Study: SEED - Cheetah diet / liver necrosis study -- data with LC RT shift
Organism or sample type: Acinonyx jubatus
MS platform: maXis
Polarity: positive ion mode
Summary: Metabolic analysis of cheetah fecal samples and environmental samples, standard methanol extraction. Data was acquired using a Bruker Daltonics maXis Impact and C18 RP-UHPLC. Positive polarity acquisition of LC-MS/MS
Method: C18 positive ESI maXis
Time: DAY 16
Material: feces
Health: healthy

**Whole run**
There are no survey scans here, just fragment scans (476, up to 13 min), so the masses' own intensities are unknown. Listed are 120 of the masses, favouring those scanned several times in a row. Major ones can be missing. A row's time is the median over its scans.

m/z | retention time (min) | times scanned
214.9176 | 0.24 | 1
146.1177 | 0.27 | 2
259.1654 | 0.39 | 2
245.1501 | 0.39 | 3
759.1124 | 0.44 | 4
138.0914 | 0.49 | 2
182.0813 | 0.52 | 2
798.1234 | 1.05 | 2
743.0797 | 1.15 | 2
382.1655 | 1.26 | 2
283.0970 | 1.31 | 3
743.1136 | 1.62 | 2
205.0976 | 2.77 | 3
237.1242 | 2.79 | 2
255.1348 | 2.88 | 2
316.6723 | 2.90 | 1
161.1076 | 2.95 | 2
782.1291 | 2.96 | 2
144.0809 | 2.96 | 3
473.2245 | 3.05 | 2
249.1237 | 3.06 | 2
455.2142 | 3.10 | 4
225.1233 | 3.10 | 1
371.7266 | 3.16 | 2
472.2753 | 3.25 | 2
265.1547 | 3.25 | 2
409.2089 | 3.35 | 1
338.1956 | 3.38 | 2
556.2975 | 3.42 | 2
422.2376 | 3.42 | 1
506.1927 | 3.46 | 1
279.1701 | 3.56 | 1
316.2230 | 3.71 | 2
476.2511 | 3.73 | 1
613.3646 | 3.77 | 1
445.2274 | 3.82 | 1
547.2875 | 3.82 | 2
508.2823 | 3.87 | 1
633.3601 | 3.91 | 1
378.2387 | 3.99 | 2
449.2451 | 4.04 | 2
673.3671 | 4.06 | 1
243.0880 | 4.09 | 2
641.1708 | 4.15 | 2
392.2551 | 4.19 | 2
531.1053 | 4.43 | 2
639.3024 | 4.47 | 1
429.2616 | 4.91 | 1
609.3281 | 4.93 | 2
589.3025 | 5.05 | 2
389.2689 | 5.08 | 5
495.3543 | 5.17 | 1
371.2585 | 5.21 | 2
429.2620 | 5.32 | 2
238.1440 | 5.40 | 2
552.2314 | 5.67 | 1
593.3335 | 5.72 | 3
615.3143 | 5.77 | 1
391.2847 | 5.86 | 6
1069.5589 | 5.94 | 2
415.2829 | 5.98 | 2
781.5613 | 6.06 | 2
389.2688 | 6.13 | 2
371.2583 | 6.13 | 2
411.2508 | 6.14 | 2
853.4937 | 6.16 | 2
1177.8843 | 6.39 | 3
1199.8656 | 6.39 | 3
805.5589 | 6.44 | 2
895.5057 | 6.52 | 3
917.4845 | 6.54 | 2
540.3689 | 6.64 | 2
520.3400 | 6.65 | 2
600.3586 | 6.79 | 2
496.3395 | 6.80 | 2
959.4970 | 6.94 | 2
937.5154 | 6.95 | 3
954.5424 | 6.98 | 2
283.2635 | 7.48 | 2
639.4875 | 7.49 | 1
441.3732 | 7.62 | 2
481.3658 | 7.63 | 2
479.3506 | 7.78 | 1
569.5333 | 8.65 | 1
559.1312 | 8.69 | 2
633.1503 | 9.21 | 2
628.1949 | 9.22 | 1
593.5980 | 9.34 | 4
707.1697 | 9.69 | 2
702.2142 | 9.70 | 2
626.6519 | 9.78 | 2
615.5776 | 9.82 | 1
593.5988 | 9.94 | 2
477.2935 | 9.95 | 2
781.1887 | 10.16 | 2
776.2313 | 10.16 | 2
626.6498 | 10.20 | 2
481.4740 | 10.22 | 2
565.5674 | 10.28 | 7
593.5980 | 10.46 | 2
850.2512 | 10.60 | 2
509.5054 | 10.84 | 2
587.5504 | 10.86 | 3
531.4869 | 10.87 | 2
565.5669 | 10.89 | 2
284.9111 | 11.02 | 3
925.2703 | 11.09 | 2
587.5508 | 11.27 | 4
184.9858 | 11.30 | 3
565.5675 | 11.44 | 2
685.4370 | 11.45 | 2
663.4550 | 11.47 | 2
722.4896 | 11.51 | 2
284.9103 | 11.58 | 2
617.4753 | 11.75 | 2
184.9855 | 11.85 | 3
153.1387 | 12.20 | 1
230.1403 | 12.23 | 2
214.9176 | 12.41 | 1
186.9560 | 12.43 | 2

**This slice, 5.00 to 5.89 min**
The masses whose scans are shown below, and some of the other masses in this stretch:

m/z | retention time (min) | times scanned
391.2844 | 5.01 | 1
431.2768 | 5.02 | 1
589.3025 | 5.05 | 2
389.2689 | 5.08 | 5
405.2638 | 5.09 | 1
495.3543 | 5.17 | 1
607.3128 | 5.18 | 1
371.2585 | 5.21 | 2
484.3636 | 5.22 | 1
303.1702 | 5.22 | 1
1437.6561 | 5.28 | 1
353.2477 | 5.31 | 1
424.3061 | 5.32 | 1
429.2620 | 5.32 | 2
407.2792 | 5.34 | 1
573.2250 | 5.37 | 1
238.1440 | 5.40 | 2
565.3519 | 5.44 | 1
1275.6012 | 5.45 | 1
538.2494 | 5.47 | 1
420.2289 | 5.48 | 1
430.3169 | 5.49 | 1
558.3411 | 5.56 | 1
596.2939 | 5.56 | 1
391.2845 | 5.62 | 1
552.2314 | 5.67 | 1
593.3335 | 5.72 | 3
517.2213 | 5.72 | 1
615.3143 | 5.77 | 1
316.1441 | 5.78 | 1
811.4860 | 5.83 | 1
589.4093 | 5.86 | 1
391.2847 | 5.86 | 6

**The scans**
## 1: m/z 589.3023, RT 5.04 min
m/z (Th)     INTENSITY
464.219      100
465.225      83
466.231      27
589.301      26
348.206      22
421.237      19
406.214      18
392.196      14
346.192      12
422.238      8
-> Ion C33H41N4O6+, likely [M+H]+ of C33H40N4O6; structure open. Likely class: Tetrapyrroles and derivatives.
Annotated peaks: 346.192 = C22H24N3O+ | 348.206 = C22H26N3O+ | 392.196 = C23H26N3O3+ (C10H15NO3 lost) | 406.214 = C24H28N3O3+ (C9H13NO3 lost) | 464.219 = C26H30N3O5+ (C7H11NO lost) | 465.225 = C26H31N3O5+• | 589.301 = C33H41N4O6+ precursor
Chance of each structure for C33H40N4O6 [M+H]+: CC=C1C(=CC2=NC(=Cc3[nH]c(CC4NC(=O)C(CC)=C4C)c(C)c3CCC(=O)O)C(CCC(=O)O)=C2C)NC(=O)C1C (in silico), p=13% | not listed, p=87%

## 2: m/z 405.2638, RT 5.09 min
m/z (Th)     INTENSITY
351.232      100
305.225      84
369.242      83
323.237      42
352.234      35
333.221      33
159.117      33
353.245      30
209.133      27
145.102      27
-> Likely 3a-7,12-diketo-cholanic-acid, CC(CCC(=O)O)C1CCC2C3C(=O)CC4CC(O)CCC4(C)C3CC(=O)C12C or a close isomer (C24H36O5, [M+H]+). Likely class: Steroids and steroid derivatives.
Annotated peaks: 145.102 = C11H13+ | 159.117 = C12H15+ | 209.133 = C16H17+ | 323.237 = C23H31O+ | 333.221 = C24H29O+ | 351.232 = C24H31O2+ (3 H2O lost) | 369.242 = C24H33O3+ (2 H2O lost)
Chance of each structure for C24H36O5 [M+H]+: 3a-7,12-diketo-cholanic-acid, CC(CCC(=O)O)C1CCC2C3C(=O)CC4CC(O)CCC4(C)C3CC(=O)C12C, p=44% | CC(CCC(=O)O)C1CC(=O)C2=C3CCC4CC(O)CCC4(C)C3CC(O)C21C, p=5% | CC12CCC(O)CC1CC(=O)C1(C)C2CC(=O)C2(C)C(CCCC(=O)O)CCC21, p=5% | 3alpha-Hydroxy-11,12-dioxo-5beta-cholan-24-oic Acid, CC(CCC(=O)O)C1CCC2C3CCC4CC(O)CCC4(C)C3C(=O)C(=O)C12C, p=4% | 2beta,3beta-Dihydroxy-6-oxo-5alpha-chol-7-en-24-oic acid, CC(CCC(=O)O)C1CCC2C3=CC(=O)C4CC(O)C(O)CC4(C)C3CCC21C, p=3% | not listed, p=39%

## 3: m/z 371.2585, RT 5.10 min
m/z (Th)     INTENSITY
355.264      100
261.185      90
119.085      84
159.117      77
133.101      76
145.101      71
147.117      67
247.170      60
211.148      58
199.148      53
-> Ion formula C24H35O3+; adduct and structure open.
Annotated peaks: 119.085 = C9H11+ | 133.101 = C10H13+ | 145.101 = C11H13+ | 147.117 = C11H15+ | 159.117 = C12H15+ | 199.148 = C15H19+ (C9H16O3 lost) | 211.148 = C16H19+ (C8H16O3 lost) | 247.170 = C16H23O2+ (C8H12O lost) | 261.185 = C17H25O2+ (C7H10O lost)

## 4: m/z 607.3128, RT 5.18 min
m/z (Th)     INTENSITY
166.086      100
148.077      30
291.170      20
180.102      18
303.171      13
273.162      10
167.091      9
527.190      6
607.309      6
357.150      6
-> Ion C33H43N4O7+, likely [M+H]+ of C33H42N4O7; structure open. Likely class: Tetrapyrroles and derivatives.
Annotated peaks: 148.077 = C9H10NO+ | 166.086 = C9H12NO2+ | 180.102 = C10H14NO2+ | 291.170 = C16H23N2O3+ | 303.171 = C17H23N2O3+ | 357.150 = C24H21O3+ | 607.309 = C33H43N4O7+ precursor

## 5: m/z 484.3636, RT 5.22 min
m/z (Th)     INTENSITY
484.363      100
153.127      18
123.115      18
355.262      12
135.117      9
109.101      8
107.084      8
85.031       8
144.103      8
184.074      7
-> Low-mass fragments fit 135.117 C10H15+, 109.101 C8H13+.

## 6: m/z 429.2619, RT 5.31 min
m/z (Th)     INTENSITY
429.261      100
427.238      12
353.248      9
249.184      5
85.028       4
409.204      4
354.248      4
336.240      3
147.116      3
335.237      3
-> Tentative composition C24H38NaO5+.

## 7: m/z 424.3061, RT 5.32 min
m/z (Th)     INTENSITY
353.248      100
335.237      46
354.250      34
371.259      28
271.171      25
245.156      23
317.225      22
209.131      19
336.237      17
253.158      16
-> Tentatively 7-Ketodeoxycholic acid, CC(CCC(=O)O)C1CCC2C3C(=O)CC4CC(O)CCC4(C)C3CC(O)C12C (C24H38O5, [M+NH4]+).

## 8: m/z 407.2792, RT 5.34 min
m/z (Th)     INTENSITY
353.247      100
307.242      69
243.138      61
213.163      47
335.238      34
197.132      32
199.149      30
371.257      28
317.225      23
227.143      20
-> Elutes with scan 7, and together they fit one molecule, C24H38O5, as [M+NH4]+ there and [M+H]+ here. Going by this scan only: Level 2: 3-alpha-7-beta-12-keto | C24H38O5 | [M+H]+ | CC(CCC(=O)O)C1CCC2C3C(O)CC4CC(O)CCC4(C)C3CC(=O)C12C.
Annotated peaks: 199.149 = C15H19+ | 213.163 = C16H21+ (C8H18O5 lost) | 307.242 = C23H31+ | 335.238 = C24H31O+ | 353.247 = C24H33O2+ (3 H2O lost) | 371.257 = C24H35O3+ (2 H2O lost)

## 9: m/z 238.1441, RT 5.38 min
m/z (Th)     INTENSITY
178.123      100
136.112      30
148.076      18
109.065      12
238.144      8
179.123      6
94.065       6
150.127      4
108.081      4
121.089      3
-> Ion C13H20NO3+, likely [M+H]+ of C13H19NO3; structure open.
Annotated peaks: 94.065 = C6H8N+ (C7H12O3 lost) | 109.065 = C7H9O+ (C6H11NO2 lost) | 136.112 = C9H14N+ (C4H6O3 lost) | 148.076 = C9H10NO+ (C4H10O2 lost) | 150.127 = C10H16N+ (C3H4O3 lost) | 178.123 = C11H16NO+ (C2H4O2 lost) | 238.144 = C13H20NO3+ precursor

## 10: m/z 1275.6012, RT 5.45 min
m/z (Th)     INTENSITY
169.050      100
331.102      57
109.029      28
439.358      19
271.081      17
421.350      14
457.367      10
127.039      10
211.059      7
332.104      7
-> Likely Soyasaponin Af, CC(=O)OCC1OC(OC2C(O)COC(OC3C(O)C(C)(C)CC4C5=CCC6C7(C)CCC(OC8OC(C(=O)O)C(O)C(O)C8OC8OC(CO)C(O)C(O)C8O)C(C)(CO)C7CCC6(C)C5(C)CCC43C)C2O)C(OC(C)=O)C(OC(C)=O)C1OC(C)=O or a close isomer (C61H94O28, [M+H]+).
Annotated peaks: 109.029 = C6H5O2+ | 127.039 = C6H7O3+ | 169.050 = C8H9O4+ | 271.081 = C12H15O7+ | 331.102 = C14H19O9+ | 439.358 = C30H47O2+ | 457.367 = C30H49O3+

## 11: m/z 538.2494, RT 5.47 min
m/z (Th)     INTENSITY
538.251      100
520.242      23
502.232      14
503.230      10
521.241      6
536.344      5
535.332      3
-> Tentative composition C30H34F2N3O4+. This scan alone may not settle the call.

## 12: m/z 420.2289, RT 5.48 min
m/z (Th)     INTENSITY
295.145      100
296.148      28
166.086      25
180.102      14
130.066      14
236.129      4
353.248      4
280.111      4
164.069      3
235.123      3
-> Tentative composition C25H30N3O3+.
Annotated peaks: 166.086 = C9H12NO2+ | 180.102 = C10H14NO2+ | 295.145 = C18H19N2O2+ (C7H11NO lost)

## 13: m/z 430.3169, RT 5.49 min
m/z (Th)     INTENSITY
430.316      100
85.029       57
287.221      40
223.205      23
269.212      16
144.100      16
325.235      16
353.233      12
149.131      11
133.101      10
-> Tentative composition C23H44NO6+. This scan alone may not settle the call.
Annotated peaks: 85.029 = C4H5O2+ | 133.101 = C10H13+ | 223.205 = C15H27O+ | 269.212 = C16H29O3+ (C7H15NO3 lost) | 287.221 = C16H31O4+ (C7H13NO2 lost) | 353.233 = C20H33O5+ | 430.316 = C23H44NO6+ precursor

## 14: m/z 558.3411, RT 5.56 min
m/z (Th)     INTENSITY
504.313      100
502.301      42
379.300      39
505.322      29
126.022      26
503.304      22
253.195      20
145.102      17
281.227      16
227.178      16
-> Unassigned.

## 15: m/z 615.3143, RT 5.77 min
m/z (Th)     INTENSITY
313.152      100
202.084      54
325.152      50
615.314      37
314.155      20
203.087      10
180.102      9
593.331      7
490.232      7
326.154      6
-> Likely Urobilinogen, CCC1=C(C)C(Cc2[nH]c(Cc3[nH]c(CC4NC(=O)C(C)=C4CC)c(C)c3CCC(=O)O)c(CCC(=O)O)c2C)NC1=O (C33H44N4O6, [M+Na]+).
Annotated peaks: 180.102 = C10H14NO2+ | 202.084 = C10H13NNaO2+ | 313.152 = C16H22N2NaO3+ | 325.152 = C17H22N2NaO3+ | 490.232 = C26H33N3NaO5+ (C7H11NO lost) | 615.314 = C33H44N4NaO6+ precursor
Chance of each structure for C33H44N4O6 [M+Na]+: Urobilinogen, CCC1=C(C)C(Cc2[nH]c(Cc3[nH]c(CC4NC(=O)C(C)=C4CC)c(C)c3CCC(=O)O)c(CCC(=O)O)c2C)NC1=O, p=71% | CCC1=C(C)C(Cc2[nH]c(Cc3[nH]c(CC4NC(=O)C(CC)=C4C)c(C)c3CCC(=O)O)c(CCC(=O)O)c2C)NC1=O, p=8% | not listed, p=21%

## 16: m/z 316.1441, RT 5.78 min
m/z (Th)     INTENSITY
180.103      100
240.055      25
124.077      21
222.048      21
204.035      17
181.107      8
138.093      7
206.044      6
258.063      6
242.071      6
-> Probably not a sample metabolite as such: calcium adduct ion, CaC13H26NO5+.

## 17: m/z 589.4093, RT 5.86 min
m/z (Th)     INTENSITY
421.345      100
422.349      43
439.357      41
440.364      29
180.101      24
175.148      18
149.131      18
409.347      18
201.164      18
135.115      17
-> Ion formula C35H57O7+; adduct and structure open. This scan alone may not settle the call.

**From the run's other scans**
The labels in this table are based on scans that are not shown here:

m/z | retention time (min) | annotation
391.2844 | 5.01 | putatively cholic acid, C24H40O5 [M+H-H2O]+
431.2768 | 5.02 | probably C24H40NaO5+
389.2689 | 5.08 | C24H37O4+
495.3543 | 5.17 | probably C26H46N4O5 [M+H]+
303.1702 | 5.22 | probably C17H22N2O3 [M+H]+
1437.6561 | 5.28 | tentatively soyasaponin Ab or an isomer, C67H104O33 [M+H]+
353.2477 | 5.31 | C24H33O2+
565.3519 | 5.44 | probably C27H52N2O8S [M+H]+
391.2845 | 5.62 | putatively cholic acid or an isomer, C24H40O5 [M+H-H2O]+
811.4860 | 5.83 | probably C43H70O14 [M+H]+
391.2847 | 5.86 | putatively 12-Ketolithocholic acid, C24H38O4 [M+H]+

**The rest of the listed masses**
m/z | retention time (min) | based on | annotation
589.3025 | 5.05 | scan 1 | probably C33H40N4O6 [M+H]+
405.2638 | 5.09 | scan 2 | likely 3a-7,12-diketo-cholanic-acid or an isomer, C24H36O5 [M+H]+
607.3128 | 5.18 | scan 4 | probably C33H42N4O7 [M+H]+
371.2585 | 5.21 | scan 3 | C24H35O3+
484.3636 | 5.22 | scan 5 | unknown
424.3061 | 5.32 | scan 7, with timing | tentatively 7-Ketodeoxycholic acid, C24H38O5 [M+NH4]+, though it may just be [M+NH4]+ of the molecule that gives 407.2792 (putatively 3-alpha-7-beta-12-keto)
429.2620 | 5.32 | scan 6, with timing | probably [M+Na]+ of the molecule that gives 407.2792 (putatively 3-alpha-7-beta-12-keto)
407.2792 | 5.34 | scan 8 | putatively 3-alpha-7-beta-12-keto, C24H38O5 [M+H]+
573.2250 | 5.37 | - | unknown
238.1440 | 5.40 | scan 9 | probably C13H19NO3 [M+H]+
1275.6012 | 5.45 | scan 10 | likely Soyasaponin Af or an isomer, C61H94O28 [M+H]+
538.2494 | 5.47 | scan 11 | tentatively C30H34F2N3O4+
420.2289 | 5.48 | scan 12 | tentatively C25H30N3O3+
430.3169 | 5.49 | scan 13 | tentatively C23H44NO6+
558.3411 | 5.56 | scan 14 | unknown
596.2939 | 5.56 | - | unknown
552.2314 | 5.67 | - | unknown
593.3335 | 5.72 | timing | probably [M+H]+ of the molecule that gives 615.3143 (likely Urobilinogen)
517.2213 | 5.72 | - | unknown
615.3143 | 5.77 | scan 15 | likely Urobilinogen, C33H44N4O6 [M+Na]+
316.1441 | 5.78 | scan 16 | probably a calcium adduct ion
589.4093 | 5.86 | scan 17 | probably C35H57O7+

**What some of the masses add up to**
- At 5.34 min, 2 masses probably come from one molecule, putatively 3-alpha-7-beta-12-keto (C24H38O5): 407.2792 [M+H]+ and 429.2620 [M+Na]+.
- At 5.77 min, 2 masses probably come from one molecule, likely Urobilinogen (C33H44N4O6): 615.3143 [M+Na]+ and 593.3335 [M+H]+.